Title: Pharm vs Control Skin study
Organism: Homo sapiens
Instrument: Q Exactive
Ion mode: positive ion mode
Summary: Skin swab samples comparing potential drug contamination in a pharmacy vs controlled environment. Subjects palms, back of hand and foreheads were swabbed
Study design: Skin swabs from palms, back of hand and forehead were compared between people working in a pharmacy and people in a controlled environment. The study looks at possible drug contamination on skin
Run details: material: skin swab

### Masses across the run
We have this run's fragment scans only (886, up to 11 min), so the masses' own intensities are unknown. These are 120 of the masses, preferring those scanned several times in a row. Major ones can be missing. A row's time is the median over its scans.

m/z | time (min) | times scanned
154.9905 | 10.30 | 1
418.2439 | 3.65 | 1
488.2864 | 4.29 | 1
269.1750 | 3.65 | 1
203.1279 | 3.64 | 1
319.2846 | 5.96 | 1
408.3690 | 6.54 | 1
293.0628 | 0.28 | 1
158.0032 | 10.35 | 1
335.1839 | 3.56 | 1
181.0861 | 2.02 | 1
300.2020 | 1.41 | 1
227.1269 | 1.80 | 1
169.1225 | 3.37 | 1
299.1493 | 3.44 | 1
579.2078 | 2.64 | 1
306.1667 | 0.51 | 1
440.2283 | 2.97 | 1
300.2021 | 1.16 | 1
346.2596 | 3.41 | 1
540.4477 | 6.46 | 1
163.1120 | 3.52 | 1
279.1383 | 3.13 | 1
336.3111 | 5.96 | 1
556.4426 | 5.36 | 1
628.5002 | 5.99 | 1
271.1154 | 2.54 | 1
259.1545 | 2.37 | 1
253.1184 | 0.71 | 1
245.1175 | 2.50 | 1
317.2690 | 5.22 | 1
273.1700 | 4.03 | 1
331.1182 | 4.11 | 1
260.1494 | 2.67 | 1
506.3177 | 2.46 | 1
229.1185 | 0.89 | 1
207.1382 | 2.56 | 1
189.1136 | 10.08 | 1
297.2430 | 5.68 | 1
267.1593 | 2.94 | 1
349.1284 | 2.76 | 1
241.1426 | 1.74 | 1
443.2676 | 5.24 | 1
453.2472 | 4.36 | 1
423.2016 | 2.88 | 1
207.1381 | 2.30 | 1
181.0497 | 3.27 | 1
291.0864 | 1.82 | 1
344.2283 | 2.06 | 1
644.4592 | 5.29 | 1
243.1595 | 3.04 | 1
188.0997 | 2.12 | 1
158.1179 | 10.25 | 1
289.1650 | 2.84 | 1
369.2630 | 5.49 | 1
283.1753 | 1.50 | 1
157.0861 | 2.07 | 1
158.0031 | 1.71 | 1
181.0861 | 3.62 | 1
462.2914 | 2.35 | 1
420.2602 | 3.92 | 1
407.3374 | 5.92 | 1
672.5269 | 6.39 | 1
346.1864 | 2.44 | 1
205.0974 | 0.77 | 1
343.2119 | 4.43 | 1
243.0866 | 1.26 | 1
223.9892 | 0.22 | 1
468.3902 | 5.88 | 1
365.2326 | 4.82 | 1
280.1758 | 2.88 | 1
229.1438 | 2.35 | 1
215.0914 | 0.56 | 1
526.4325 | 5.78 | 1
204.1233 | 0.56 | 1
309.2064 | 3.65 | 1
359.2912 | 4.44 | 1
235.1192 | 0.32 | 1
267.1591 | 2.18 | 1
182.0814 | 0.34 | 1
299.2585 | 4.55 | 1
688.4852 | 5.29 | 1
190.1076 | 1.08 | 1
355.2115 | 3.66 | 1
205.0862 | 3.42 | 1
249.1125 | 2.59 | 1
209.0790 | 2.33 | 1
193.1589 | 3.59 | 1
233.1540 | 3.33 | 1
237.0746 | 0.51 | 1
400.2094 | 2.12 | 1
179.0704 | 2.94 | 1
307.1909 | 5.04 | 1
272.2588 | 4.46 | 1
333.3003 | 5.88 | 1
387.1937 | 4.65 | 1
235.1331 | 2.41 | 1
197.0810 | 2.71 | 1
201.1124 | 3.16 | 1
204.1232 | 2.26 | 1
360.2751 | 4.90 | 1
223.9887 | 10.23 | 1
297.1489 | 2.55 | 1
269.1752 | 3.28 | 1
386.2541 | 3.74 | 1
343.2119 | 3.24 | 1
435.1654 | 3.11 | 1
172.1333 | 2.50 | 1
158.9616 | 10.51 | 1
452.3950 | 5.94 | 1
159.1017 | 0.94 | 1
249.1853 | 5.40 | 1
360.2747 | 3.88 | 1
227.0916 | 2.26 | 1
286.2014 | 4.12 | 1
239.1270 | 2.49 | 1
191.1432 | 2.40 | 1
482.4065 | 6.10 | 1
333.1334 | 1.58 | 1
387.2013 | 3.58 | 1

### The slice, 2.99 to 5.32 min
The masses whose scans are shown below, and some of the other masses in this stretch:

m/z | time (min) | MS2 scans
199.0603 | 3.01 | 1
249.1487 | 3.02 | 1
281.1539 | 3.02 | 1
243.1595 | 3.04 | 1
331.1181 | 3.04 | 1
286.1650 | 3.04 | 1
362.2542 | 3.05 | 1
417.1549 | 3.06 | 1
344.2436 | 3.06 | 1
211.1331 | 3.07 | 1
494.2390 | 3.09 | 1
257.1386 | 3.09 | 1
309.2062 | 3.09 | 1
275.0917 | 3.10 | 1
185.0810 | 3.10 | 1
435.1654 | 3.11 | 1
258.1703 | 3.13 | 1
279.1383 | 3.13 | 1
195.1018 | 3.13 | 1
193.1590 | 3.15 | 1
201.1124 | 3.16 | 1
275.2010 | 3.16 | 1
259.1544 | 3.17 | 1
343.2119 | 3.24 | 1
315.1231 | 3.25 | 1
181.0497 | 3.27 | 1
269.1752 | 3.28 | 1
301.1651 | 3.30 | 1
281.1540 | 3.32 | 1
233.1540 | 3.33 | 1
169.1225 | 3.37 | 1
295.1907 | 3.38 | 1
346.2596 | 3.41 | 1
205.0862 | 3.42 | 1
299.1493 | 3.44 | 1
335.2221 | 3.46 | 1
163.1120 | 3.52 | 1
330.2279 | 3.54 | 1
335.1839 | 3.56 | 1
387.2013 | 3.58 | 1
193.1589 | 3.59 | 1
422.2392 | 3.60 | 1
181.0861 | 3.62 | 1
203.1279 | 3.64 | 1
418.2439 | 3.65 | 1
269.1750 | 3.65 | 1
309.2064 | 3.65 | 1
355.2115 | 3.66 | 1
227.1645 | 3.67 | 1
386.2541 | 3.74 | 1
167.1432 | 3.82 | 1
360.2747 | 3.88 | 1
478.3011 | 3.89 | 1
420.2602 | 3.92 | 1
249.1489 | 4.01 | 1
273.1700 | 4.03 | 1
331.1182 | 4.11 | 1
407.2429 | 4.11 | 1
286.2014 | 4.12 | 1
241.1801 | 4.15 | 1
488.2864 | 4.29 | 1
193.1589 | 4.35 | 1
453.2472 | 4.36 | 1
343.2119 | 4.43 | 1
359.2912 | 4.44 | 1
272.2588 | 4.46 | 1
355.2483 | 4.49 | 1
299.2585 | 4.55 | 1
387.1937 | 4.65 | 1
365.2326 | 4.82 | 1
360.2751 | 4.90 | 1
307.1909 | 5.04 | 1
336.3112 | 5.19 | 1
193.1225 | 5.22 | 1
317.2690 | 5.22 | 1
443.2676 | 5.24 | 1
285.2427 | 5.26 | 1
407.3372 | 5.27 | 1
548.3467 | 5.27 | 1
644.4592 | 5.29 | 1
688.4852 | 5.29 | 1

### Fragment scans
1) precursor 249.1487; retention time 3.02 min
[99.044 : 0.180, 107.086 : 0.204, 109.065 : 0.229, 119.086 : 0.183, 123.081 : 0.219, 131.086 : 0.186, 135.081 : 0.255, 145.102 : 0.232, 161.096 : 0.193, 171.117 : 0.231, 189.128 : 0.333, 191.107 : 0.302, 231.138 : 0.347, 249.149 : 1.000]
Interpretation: Composition C15H21O3+; not identified further. (p = 1.00).
Peaks: 249.149 = precursor | 231.138 = C15H19O2+ | 191.107 = C12H15O2+ | 189.128 = C13H17O+ | 171.117 = C13H15+ | 161.096 = C11H13O+ | 145.102 = C11H13+ | 135.081 = C9H11O+ | 131.086 = C10H11+ | 123.081 = C8H11O+ | 119.086 = C9H11+ | 109.065 = C7H9O+ | 107.086 = C8H11+ | 99.044 = C5H7O2+

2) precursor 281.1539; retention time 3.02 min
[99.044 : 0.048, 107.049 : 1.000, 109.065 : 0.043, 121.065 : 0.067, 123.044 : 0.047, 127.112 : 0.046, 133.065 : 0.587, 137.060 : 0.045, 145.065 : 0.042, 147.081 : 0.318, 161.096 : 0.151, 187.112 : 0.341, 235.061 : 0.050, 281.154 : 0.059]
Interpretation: Composition C19H21O2+; not identified further. (p = 0.98).
Peaks: 281.154 = precursor | 187.112 = C13H15O+ | 161.096 = C11H13O+ | 147.081 = C10H11O+ | 145.065 = C10H9O+ | 137.060 = C8H9O2+ | 133.065 = C9H9O+ | 127.112 = C8H15O+ | 123.044 = C7H7O2+ | 121.065 = C8H9O+ | 109.065 = C7H9O+ | 107.049 = C7H7O+ | 99.044 = C5H7O2+

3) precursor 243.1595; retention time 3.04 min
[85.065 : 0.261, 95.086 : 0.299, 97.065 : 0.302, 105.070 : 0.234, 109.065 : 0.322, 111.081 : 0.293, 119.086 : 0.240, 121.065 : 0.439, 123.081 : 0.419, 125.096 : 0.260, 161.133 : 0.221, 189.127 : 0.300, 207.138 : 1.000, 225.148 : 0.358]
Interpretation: C13H23O4+; most likely C13H22O4 as [M+H]+. No structure assigned. (p = 0.84).
Peaks: 225.148 = C13H21O3+ | 207.138 = C13H19O2+ | 189.127 = C13H17O+ | 161.133 = C12H17+ | 125.096 = C8H13O+ | 123.081 = C8H11O+ | 121.065 = C8H9O+ | 119.086 = C9H11+ | 111.081 = C7H11O+ | 109.065 = C7H9O+ | 105.070 = C8H9+ | 97.065 = C6H9O+ | 95.086 = C7H11+ | 85.065 = C5H9O+

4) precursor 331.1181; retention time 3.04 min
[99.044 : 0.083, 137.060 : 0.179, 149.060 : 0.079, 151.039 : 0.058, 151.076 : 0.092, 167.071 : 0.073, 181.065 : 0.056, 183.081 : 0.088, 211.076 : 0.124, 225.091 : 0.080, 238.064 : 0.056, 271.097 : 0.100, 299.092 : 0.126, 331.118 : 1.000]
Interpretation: C18H19O6+; most likely C18H18O6 as [M+H]+. No structure assigned. (p = 0.76).
Peaks: 331.118 = precursor | 299.092 = C17H15O5+ | 271.097 = C16H15O4+ | 238.064 = C15H10O3+• | 225.091 = C15H13O2+ | 211.076 = C14H11O2+ | 183.081 = C13H11O+ | 181.065 = C13H9O+ | 167.071 = C9H11O3+ | 151.076 = C9H11O2+ | 151.039 = C8H7O3+ | 149.060 = C9H9O2+ | 137.060 = C8H9O2+ | 99.044 = C5H7O2+

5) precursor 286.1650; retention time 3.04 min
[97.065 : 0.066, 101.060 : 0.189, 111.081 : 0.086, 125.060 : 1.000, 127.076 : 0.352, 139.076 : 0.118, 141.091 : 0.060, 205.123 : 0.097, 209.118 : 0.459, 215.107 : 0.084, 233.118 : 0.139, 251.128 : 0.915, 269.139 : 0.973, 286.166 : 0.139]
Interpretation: C14H24NO5+; most likely C14H20O5 as [M+NH4]+. No structure assigned. (p = 0.99).
Candidates for C14H20O5 [M+NH4]+, with the chance of each: CC1(C2CCC(C3(C)CCC(=O)O3)O2)CCC(=O)O1 (47%) | none of these (53%)
Peaks: 286.166 = precursor | 269.139 = C14H21O5+ | 251.128 = C14H19O4+ | 233.118 = C14H17O3+ | 215.107 = C14H15O2+ | 209.118 = C12H17O3+ | 205.123 = C13H17O2+ | 141.091 = C8H13O2+ | 139.076 = C8H11O2+ | 127.076 = C7H11O2+ | 125.060 = C7H9O2+ | 111.081 = C7H11O+ | 101.060 = C5H9O2+ | 97.065 = C6H9O+

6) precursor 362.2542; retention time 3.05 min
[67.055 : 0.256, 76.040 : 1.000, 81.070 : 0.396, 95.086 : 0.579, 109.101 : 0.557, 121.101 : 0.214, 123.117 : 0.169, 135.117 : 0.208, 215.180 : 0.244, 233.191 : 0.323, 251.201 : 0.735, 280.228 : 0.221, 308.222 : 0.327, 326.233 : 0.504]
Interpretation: C18H36NO6+; most likely C18H35NO6 as [M+H]+. No structure assigned. (p = 0.99).
Candidates for C18H35NO6 [M+H]+, with the chance of each: O=C(O)CNC(=O)CCCCCCCC(O)C(O)CCCCCCO (in silico) (16%) | none of these (84%)
Peaks: 326.233 = C18H32NO4+ | 308.222 = C18H30NO3+ | 280.228 = C17H30NO2+ | 251.201 = C16H27O2+ | 233.191 = C16H25O+ | 215.180 = C16H23+ | 135.117 = C10H15+ | 123.117 = C9H15+ | 121.101 = C9H13+ | 109.101 = C8H13+ | 95.086 = C7H11+ | 81.070 = C6H9+ | 76.040 = C2H6NO2+ | 67.055 = C5H7+

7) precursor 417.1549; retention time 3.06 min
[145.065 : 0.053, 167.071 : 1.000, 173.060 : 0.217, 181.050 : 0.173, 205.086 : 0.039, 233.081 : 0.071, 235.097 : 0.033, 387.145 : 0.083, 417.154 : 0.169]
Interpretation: Composition C22H25O8+; not identified further. (p = 0.99). Likely class: Furanoid lignans.
Peaks: 417.154 = precursor | 387.145 = C21H23O7+ | 233.081 = C13H13O4+ | 181.050 = C9H9O4+ | 173.060 = C11H9O2+ | 167.071 = C9H11O3+ | 145.065 = C10H9O+

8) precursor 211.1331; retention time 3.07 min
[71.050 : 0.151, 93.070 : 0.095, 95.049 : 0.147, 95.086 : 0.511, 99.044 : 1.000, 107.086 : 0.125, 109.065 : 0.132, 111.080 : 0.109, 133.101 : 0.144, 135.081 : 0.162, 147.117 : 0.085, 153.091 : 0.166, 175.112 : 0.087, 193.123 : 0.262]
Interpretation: Composition C12H19O3+; not identified further. (p = 1.00).
Peaks: 193.123 = C12H17O2+ | 175.112 = C12H15O+ | 153.091 = C9H13O2+ | 147.117 = C11H15+ | 135.081 = C9H11O+ | 133.101 = C10H13+ | 111.080 = C7H11O+ | 109.065 = C7H9O+ | 107.086 = C8H11+ | 99.044 = C5H7O2+ | 95.086 = C7H11+ | 95.049 = C6H7O+ | 93.070 = C7H9+ | 71.050 = C4H7O+

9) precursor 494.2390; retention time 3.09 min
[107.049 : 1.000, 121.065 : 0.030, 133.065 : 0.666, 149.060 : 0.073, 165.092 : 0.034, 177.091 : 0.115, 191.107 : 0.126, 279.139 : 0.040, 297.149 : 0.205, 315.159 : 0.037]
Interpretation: [M+NH4]+, C25H32O9, O=C(CCc1ccc(O)cc1)CC(CCc1ccc(O)cc1)OC1OC(CO)C(O)C(O)C1O, 1,7-bis(4-hydroxyphenyl)-5-[(2R,3R,4S,5S,6R)-3,4,5-trihydroxy-6-(hydroxymethyl)oxan-2-yl]oxyheptan-3-one [level 2] Isomers are not excluded.
Peaks: 315.159 = C19H23O4+ | 297.149 = C19H21O3+ | 191.107 = C12H15O2+ | 177.091 = C11H13O2+ | 165.092 = C10H13O2+ | 149.060 = C9H9O2+ | 133.065 = C9H9O+ | 121.065 = C8H9O+ | 107.049 = C7H7O+

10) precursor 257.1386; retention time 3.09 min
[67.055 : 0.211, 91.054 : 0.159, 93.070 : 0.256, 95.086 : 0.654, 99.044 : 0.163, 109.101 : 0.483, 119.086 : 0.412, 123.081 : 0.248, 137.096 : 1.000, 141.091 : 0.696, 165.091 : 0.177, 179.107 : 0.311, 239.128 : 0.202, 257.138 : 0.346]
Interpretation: C13H21O5+; most likely C13H20O5 as [M+H]+. No structure assigned. (p = 0.93).
Candidates for C13H20O5 [M+H]+, with the chance of each: CC1CC(C)(C2OC(=O)C(C)C(O)C2C)OC1=O (11%) | none of these (89%)
Peaks: 257.138 = precursor | 239.128 = C13H19O4+ | 179.107 = C11H15O2+ | 165.091 = C10H13O2+ | 141.091 = C8H13O2+ | 137.096 = C9H13O+ | 123.081 = C8H11O+ | 119.086 = C9H11+ | 109.101 = C8H13+ | 99.044 = C5H7O2+ | 95.086 = C7H11+ | 93.070 = C7H9+ | 91.054 = C7H7+ | 67.055 = C5H7+

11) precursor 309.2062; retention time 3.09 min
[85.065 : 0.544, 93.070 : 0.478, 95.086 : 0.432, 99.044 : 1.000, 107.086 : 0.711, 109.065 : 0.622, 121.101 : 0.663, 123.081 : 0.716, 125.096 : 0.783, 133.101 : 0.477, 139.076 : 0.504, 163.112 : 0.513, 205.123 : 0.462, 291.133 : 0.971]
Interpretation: Composition C18H29O4+; not identified further. (p = 1.00).
Peaks: 205.123 = C13H17O2+ | 163.112 = C11H15O+ | 139.076 = C8H11O2+ | 133.101 = C10H13+ | 125.096 = C8H13O+ | 123.081 = C8H11O+ | 121.101 = C9H13+ | 109.065 = C7H9O+ | 107.086 = C8H11+ | 99.044 = C5H7O2+ | 95.086 = C7H11+ | 93.070 = C7H9+ | 85.065 = C5H9O+

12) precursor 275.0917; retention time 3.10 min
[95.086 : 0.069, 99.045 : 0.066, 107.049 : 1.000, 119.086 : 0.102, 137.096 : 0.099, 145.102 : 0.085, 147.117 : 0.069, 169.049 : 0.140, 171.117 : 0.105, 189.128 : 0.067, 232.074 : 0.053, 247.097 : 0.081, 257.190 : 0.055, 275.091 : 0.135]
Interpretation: C15H15O5+; most likely C15H14O5 as [M+H]+. No structure assigned. (p = 0.94).
Peaks: 275.091 = precursor | 247.097 = C14H15O4+ | 169.049 = C8H9O4+ | 145.102 = C11H13+ | 119.086 = C9H11+ | 107.049 = C7H7O+ | 99.045 = C5H7O2+ | 95.086 = C7H11+

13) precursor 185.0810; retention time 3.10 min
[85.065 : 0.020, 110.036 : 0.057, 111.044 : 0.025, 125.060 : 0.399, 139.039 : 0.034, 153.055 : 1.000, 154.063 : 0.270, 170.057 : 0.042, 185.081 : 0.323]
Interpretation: [M+H]+, C9H12O4, COc1cc(O)cc(OC)c1OC, 3,4,5-Trimethoxyphenol [level 2] Stereochemistry is not determined.
Peaks: 185.081 = precursor | 154.063 = C8H10O3+• | 153.055 = C8H9O3+ | 139.039 = C7H7O3+ | 125.060 = C7H9O2+ | 111.044 = C6H7O2+

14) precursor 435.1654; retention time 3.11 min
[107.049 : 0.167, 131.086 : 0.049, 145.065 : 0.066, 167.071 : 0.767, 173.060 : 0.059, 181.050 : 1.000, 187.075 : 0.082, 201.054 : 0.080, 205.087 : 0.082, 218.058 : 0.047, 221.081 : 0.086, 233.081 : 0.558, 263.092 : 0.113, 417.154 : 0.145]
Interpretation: C22H27O9+; most likely C22H26O9 as [M+H]+. No structure assigned. (p = 0.98).
Candidates for C22H26O9 [M+H]+, with the chance of each: Ciwujiatone, COc1cc(C(=O)C2COC(c3cc(OC)c(O)c(OC)c3)C2CO)cc(OC)c1O (45%) | COc1cc(C2OCC3C2COC3(O)c2cc(OC)c(O)c(OC)c2)cc(OC)c1O (in silico) (3%) | none of these (52%)
Peaks: 417.154 = C22H25O8+ | 263.092 = C14H15O5+ | 233.081 = C13H13O4+ | 221.081 = C12H13O4+ | 201.054 = C12H9O3+ | 187.075 = C12H11O2+ | 181.050 = C9H9O4+ | 173.060 = C11H9O2+ | 167.071 = C9H11O3+ | 145.065 = C10H9O+ | 131.086 = C10H11+ | 107.049 = C7H7O+

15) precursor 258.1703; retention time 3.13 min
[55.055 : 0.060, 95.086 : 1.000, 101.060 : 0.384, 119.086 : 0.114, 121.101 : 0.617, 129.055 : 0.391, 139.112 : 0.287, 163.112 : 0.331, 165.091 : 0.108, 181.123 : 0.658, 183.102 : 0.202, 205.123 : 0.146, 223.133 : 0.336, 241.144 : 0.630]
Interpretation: Composition C13H24NO4+; not identified further. (p = 1.00).
Peaks: 241.144 = C13H21O4+ | 223.133 = C13H19O3+ | 205.123 = C13H17O2+ | 183.102 = C10H15O3+ | 181.123 = C11H17O2+ | 165.091 = C10H13O2+ | 163.112 = C11H15O+ | 139.112 = C9H15O+ | 129.055 = C6H9O3+ | 121.101 = C9H13+ | 119.086 = C9H11+ | 101.060 = C5H9O2+ | 95.086 = C7H11+ | 55.055 = C4H7+

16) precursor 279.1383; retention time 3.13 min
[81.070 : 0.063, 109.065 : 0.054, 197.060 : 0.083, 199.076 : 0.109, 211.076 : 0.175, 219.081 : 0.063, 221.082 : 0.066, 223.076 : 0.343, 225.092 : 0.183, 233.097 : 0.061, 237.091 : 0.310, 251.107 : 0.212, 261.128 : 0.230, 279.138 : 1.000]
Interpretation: Composition C19H19O2+; not identified further. (p = 1.00).
Peaks: 279.138 = precursor | 261.128 = C19H17O+ | 251.107 = C17H15O2+ | 237.091 = C16H13O2+ | 233.097 = C17H13O+ | 225.092 = C15H13O2+ | 223.076 = C15H11O2+ | 219.081 = C16H11O+ | 211.076 = C14H11O2+ | 199.076 = C13H11O2+ | 197.060 = C13H9O2+ | 109.065 = C7H9O+ | 81.070 = C6H9+

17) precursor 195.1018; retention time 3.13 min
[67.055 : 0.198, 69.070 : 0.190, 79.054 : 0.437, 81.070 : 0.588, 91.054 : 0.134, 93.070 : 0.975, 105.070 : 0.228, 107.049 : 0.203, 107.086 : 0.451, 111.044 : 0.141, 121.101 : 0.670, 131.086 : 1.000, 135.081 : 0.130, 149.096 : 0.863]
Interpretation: Composition C11H15O3+; not identified further. (p = 1.00).
Peaks: 149.096 = C10H13O+ | 135.081 = C9H11O+ | 131.086 = C10H11+ | 121.101 = C9H13+ | 111.044 = C6H7O2+ | 107.086 = C8H11+ | 107.049 = C7H7O+ | 105.070 = C8H9+ | 93.070 = C7H9+ | 91.054 = C7H7+ | 81.070 = C6H9+ | 79.054 = C6H7+ | 69.070 = C5H9+ | 67.055 = C5H7+

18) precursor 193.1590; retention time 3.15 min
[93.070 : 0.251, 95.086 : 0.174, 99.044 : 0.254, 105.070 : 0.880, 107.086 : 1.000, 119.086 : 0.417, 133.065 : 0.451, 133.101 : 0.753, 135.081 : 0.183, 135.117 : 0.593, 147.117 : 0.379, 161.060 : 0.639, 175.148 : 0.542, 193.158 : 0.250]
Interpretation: Composition C13H21O+; not identified further. (p = 1.00).
Peaks: 193.158 = precursor | 175.148 = C13H19+ | 147.117 = C11H15+ | 135.117 = C10H15+ | 135.081 = C9H11O+ | 133.101 = C10H13+ | 119.086 = C9H11+ | 107.086 = C8H11+ | 105.070 = C8H9+ | 95.086 = C7H11+ | 93.070 = C7H9+

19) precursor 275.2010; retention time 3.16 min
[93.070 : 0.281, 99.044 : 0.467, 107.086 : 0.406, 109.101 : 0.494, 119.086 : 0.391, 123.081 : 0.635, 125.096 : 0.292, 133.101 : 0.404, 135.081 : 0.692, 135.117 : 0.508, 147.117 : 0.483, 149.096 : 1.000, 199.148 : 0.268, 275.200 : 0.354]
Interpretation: Composition C18H27O2+; not identified further. (p = 1.00).
Peaks: 275.200 = precursor | 199.148 = C15H19+ | 149.096 = C10H13O+ | 147.117 = C11H15+ | 135.117 = C10H15+ | 135.081 = C9H11O+ | 133.101 = C10H13+ | 125.096 = C8H13O+ | 123.081 = C8H11O+ | 119.086 = C9H11+ | 109.101 = C8H13+ | 107.086 = C8H11+ | 99.044 = C5H7O2+ | 93.070 = C7H9+

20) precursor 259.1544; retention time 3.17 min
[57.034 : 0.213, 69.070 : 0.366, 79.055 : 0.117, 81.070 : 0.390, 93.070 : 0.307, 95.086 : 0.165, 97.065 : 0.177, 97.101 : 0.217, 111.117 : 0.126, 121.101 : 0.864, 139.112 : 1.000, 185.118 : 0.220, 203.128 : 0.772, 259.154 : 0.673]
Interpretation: Ion formula probably C13H23O5+. (p = 0.88).
Candidates for C13H22O5 [M+H]+, with the chance of each: 10-(oxiran-2-ylmethoxy)-10-oxodecanoic acid, O=C(O)CCCCCCCCC(=O)OCC1CO1 (25%) | none of these (75%)
Peaks: 259.154 = precursor | 203.128 = C10H19O4+ | 185.118 = C10H17O3+ | 139.112 = C9H15O+ | 121.101 = C9H13+ | 111.117 = C8H15+ | 97.101 = C7H13+ | 97.065 = C6H9O+ | 95.086 = C7H11+ | 93.070 = C7H9+ | 81.070 = C6H9+ | 79.055 = C6H7+ | 69.070 = C5H9+ | 57.034 = C3H5O+

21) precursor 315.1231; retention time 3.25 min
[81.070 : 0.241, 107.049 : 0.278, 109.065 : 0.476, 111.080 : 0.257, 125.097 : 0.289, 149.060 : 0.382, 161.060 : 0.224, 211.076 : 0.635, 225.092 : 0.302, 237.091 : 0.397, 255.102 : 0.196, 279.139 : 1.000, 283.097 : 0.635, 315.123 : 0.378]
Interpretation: C18H19O5+; most likely C18H18O5 as [M+H]+. No structure assigned. (p = 0.84).
Candidates for C18H18O5 [M+H]+, with the chance of each: COC1C(=O)OC(Cc2ccc(O)cc2)C1c1ccc(O)cc1 (6%) | COCOc1ccc2c(c1)OCC1c3ccc(OC)cc3OC21 (5%) | Oc1ccc(C(OC(c2ccc(O)cc2)C2CO2)C2CO2)cc1 (4%) | none of these (85%)
Peaks: 315.123 = precursor | 283.097 = C17H15O4+ | 255.102 = C16H15O3+ | 237.091 = C16H13O2+ | 225.092 = C15H13O2+ | 211.076 = C14H11O2+ | 161.060 = C10H9O2+ | 149.060 = C9H9O2+ | 125.097 = C8H13O+ | 111.080 = C7H11O+ | 109.065 = C7H9O+ | 107.049 = C7H7O+ | 81.070 = C6H9+

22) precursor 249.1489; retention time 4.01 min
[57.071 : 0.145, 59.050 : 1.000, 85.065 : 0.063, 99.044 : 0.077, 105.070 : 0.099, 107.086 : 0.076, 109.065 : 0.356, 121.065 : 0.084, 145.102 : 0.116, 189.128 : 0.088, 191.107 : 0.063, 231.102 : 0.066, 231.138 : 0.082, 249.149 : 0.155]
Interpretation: C15H21O3+; most likely C15H20O3 as [M+H]+. No structure assigned. (p = 0.84).
Peaks: 249.149 = precursor | 231.138 = C15H19O2+ | 191.107 = C12H15O2+ | 189.128 = C13H17O+ | 145.102 = C11H13+ | 121.065 = C8H9O+ | 109.065 = C7H9O+ | 107.086 = C8H11+ | 105.070 = C8H9+ | 99.044 = C5H7O2+ | 85.065 = C5H9O+ | 59.050 = C3H7O+ | 57.071 = C4H9+

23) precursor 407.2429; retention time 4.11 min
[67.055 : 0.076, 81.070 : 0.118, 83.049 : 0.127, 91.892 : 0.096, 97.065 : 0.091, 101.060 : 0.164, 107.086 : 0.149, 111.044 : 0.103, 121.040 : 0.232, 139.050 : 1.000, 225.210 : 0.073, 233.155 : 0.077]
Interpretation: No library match. No formula scored well. Small ions: 139.050 C6H7N2O2+, 111.044 C6H7O2+, 107.086 C8H11+, 101.060 C5H9O2+, 97.065 C6H9O+, 83.049 C5H7O+, 81.070 C6H9+, 67.055 C5H7+.

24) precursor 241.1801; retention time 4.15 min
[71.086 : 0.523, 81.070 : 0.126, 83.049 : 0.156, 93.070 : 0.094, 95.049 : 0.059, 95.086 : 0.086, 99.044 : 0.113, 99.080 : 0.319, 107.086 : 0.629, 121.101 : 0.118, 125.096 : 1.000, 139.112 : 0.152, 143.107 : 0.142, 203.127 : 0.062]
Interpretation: C14H25O3+; most likely C14H24O3 as [M+H]+. No structure assigned. (p = 0.78).
Peaks: 143.107 = C8H15O2+ | 139.112 = C9H15O+ | 125.096 = C8H13O+ | 121.101 = C9H13+ | 107.086 = C8H11+ | 99.080 = C6H11O+ | 99.044 = C5H7O2+ | 95.086 = C7H11+ | 95.049 = C6H7O+ | 93.070 = C7H9+ | 83.049 = C5H7O+ | 81.070 = C6H9+ | 71.086 = C5H11+

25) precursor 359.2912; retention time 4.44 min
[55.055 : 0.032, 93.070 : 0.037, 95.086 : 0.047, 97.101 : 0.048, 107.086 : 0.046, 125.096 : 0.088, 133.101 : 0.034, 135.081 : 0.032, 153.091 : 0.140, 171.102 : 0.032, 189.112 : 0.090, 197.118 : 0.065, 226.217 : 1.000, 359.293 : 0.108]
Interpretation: C19H39N2O4+; most likely C19H38N2O4 as [M+H]+. No structure assigned. (p = 0.78).
Peaks: 359.293 = precursor | 226.217 = C14H28NO+ | 197.118 = C11H17O3+ | 189.112 = C9H17O4+ | 153.091 = C9H13O2+ | 125.096 = C8H13O+ | 107.086 = C8H11+ | 97.101 = C7H13+ | 95.086 = C7H11+

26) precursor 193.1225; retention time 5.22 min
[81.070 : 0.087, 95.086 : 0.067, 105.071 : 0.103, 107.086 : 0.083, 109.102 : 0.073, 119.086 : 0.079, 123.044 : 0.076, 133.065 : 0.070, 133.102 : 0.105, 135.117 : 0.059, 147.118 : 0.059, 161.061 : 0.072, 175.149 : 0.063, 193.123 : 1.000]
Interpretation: Composition C12H17O2+; not identified further. (p = 1.00).
Peaks: 193.123 = precursor | 147.118 = C11H15+ | 135.117 = C10H15+ | 133.102 = C10H13+ | 133.065 = C9H9O+ | 123.044 = C7H7O2+ | 119.086 = C9H11+ | 109.102 = C8H13+ | 107.086 = C8H11+ | 105.071 = C8H9+ | 95.086 = C7H11+ | 81.070 = C6H9+

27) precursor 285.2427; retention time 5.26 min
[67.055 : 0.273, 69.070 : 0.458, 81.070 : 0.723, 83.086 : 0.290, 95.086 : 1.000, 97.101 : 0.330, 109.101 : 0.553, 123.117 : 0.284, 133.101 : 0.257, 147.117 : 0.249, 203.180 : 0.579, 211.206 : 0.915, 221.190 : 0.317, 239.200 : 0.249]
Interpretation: C17H33O3+; most likely C17H32O3 as [M+H]+. No structure assigned. (p = 0.75).
Peaks: 239.200 = C15H27O2+ | 221.190 = C15H25O+ | 211.206 = C14H27O+ | 203.180 = C15H23+ | 147.117 = C11H15+ | 133.101 = C10H13+ | 123.117 = C9H15+ | 109.101 = C8H13+ | 97.101 = C7H13+ | 95.086 = C7H11+ | 83.086 = C6H11+ | 81.070 = C6H9+ | 69.070 = C5H9+ | 67.055 = C5H7+

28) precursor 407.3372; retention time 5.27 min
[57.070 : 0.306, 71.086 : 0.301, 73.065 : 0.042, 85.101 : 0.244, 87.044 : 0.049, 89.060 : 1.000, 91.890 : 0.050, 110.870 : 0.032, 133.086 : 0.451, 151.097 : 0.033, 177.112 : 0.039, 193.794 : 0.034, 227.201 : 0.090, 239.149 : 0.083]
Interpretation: Level 2: Laureth-5 | C22H46O6 | [M+H]+ | CCCCCCCCCCCCOCCOCCOCCOCCOCCO Chain isomers are possible.
Peaks: 239.149 = C10H23O6+ | 151.097 = C6H15O4+ | 87.044 = C4H7O2+ | 85.101 = C6H13+ | 73.065 = C4H9O+ | 71.086 = C5H11+ | 57.070 = C4H9+

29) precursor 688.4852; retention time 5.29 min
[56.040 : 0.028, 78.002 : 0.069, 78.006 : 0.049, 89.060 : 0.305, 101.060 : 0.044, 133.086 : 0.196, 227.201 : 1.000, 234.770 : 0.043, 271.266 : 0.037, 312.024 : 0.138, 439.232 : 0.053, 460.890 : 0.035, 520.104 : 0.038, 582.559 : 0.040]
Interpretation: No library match. No formula scored well. Small ions: 133.086 C6H13O3+, 89.060 C4H9O2+. Commonly read as 133.086 (polyethylene glycol unit), 89.060 (polyethylene glycol unit), though other structures fit.

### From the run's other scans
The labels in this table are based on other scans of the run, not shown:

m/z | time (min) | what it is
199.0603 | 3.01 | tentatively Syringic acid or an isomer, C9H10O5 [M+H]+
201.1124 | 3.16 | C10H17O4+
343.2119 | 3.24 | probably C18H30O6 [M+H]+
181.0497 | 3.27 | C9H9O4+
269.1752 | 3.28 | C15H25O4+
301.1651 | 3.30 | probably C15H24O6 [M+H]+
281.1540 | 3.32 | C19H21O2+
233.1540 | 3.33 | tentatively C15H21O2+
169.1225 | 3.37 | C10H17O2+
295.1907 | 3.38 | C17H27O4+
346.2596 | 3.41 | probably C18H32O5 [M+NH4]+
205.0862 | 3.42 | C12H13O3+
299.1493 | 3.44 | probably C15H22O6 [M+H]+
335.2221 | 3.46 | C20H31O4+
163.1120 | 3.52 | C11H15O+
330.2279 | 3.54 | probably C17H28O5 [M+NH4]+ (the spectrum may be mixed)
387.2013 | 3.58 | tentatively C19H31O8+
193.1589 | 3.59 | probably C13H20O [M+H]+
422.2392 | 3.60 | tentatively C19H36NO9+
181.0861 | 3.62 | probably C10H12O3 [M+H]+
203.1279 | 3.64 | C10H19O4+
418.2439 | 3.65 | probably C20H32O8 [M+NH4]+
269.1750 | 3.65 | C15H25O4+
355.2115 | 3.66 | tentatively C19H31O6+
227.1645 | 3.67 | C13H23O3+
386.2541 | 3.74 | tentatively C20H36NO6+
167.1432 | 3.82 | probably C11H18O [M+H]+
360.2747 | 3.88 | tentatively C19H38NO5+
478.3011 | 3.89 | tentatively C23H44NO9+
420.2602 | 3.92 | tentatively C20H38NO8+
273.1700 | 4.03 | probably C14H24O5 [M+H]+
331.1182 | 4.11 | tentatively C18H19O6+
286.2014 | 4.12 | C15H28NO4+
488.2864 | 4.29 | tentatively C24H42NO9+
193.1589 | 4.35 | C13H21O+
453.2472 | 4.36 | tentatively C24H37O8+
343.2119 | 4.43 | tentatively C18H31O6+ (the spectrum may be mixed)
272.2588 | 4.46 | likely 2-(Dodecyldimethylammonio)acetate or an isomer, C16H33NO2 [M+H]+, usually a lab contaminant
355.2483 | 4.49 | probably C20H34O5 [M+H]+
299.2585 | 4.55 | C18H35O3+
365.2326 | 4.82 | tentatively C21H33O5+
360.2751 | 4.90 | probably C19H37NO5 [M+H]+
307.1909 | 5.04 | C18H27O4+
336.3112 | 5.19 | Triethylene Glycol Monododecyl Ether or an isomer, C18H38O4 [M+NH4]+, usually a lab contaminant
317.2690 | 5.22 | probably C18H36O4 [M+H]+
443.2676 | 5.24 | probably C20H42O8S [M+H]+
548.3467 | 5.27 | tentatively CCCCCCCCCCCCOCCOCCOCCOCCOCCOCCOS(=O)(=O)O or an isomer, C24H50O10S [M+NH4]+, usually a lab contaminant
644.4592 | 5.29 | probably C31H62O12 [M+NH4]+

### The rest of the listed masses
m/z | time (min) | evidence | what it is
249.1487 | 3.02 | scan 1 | C15H21O3+
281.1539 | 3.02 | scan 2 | C19H21O2+
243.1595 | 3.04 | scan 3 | probably C13H22O4 [M+H]+
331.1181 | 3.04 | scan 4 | probably C18H18O6 [M+H]+
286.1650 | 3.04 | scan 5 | probably C14H20O5 [M+NH4]+
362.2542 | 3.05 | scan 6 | probably C18H35NO6 [M+H]+
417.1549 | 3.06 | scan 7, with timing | probably [M+H-H2O]+ of the molecule that gives 435.1654 (C22H26O9)
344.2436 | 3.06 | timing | probably [M+H-H2O]+ of the molecule that gives 362.2542 (C18H35NO6)
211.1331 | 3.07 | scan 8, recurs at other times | C12H19O3+ (perhaps background, or a peak's tail)
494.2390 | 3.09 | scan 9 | putatively 1,7-bis(4-hydroxyphenyl)-5-[(2R,3R,4S,5S,6R)-3,4,5-trihydroxy-6-(hydroxymethyl)oxan-2-yl]oxyheptan-3-one or an isomer, C25H32O9 [M+NH4]+
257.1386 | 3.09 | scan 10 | probably C13H20O5 [M+H]+
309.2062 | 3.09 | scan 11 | C18H29O4+
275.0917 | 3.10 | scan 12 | probably C15H14O5 [M+H]+
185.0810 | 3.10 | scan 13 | putatively 3,4,5-Trimethoxyphenol, C9H12O4 [M+H]+
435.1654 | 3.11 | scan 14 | probably C22H26O9 [M+H]+
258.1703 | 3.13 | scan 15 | C13H24NO4+
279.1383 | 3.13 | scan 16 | C19H19O2+
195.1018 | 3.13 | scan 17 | C11H15O3+
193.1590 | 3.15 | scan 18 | C13H21O+
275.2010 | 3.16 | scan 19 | C18H27O2+
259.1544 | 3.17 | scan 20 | tentatively C13H23O5+
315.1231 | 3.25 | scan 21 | probably C18H18O5 [M+H]+
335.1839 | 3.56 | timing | probably [M+Na]+ of the molecule that gives 330.2279 (C17H28O5)
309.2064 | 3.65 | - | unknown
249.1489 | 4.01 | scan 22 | probably C15H20O3 [M+H]+
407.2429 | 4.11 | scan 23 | unknown
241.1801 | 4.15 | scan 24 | probably C14H24O3 [M+H]+
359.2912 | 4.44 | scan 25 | probably C19H38N2O4 [M+H]+
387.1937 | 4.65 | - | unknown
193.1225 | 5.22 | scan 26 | C12H17O2+
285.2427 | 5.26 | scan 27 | probably C17H32O3 [M+H]+
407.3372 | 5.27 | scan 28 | putatively Laureth-5 or an isomer, C22H46O6 [M+H]+, usually a lab contaminant
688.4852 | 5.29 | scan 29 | unknown

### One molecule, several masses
- At 3.05 min, 2 masses probably come from one molecule, C18H35NO6: 362.2542 [M+H]+ and 344.2436 [M+H-H2O]+.
- At 3.11 min, 2 masses probably come from one molecule, C22H26O9: 435.1654 [M+H]+ and 417.1549 [M+H-H2O]+.
- At 3.54 min, 2 masses probably come from one molecule, C17H28O5: 330.2279 [M+NH4]+ and 335.1839 [M+Na]+.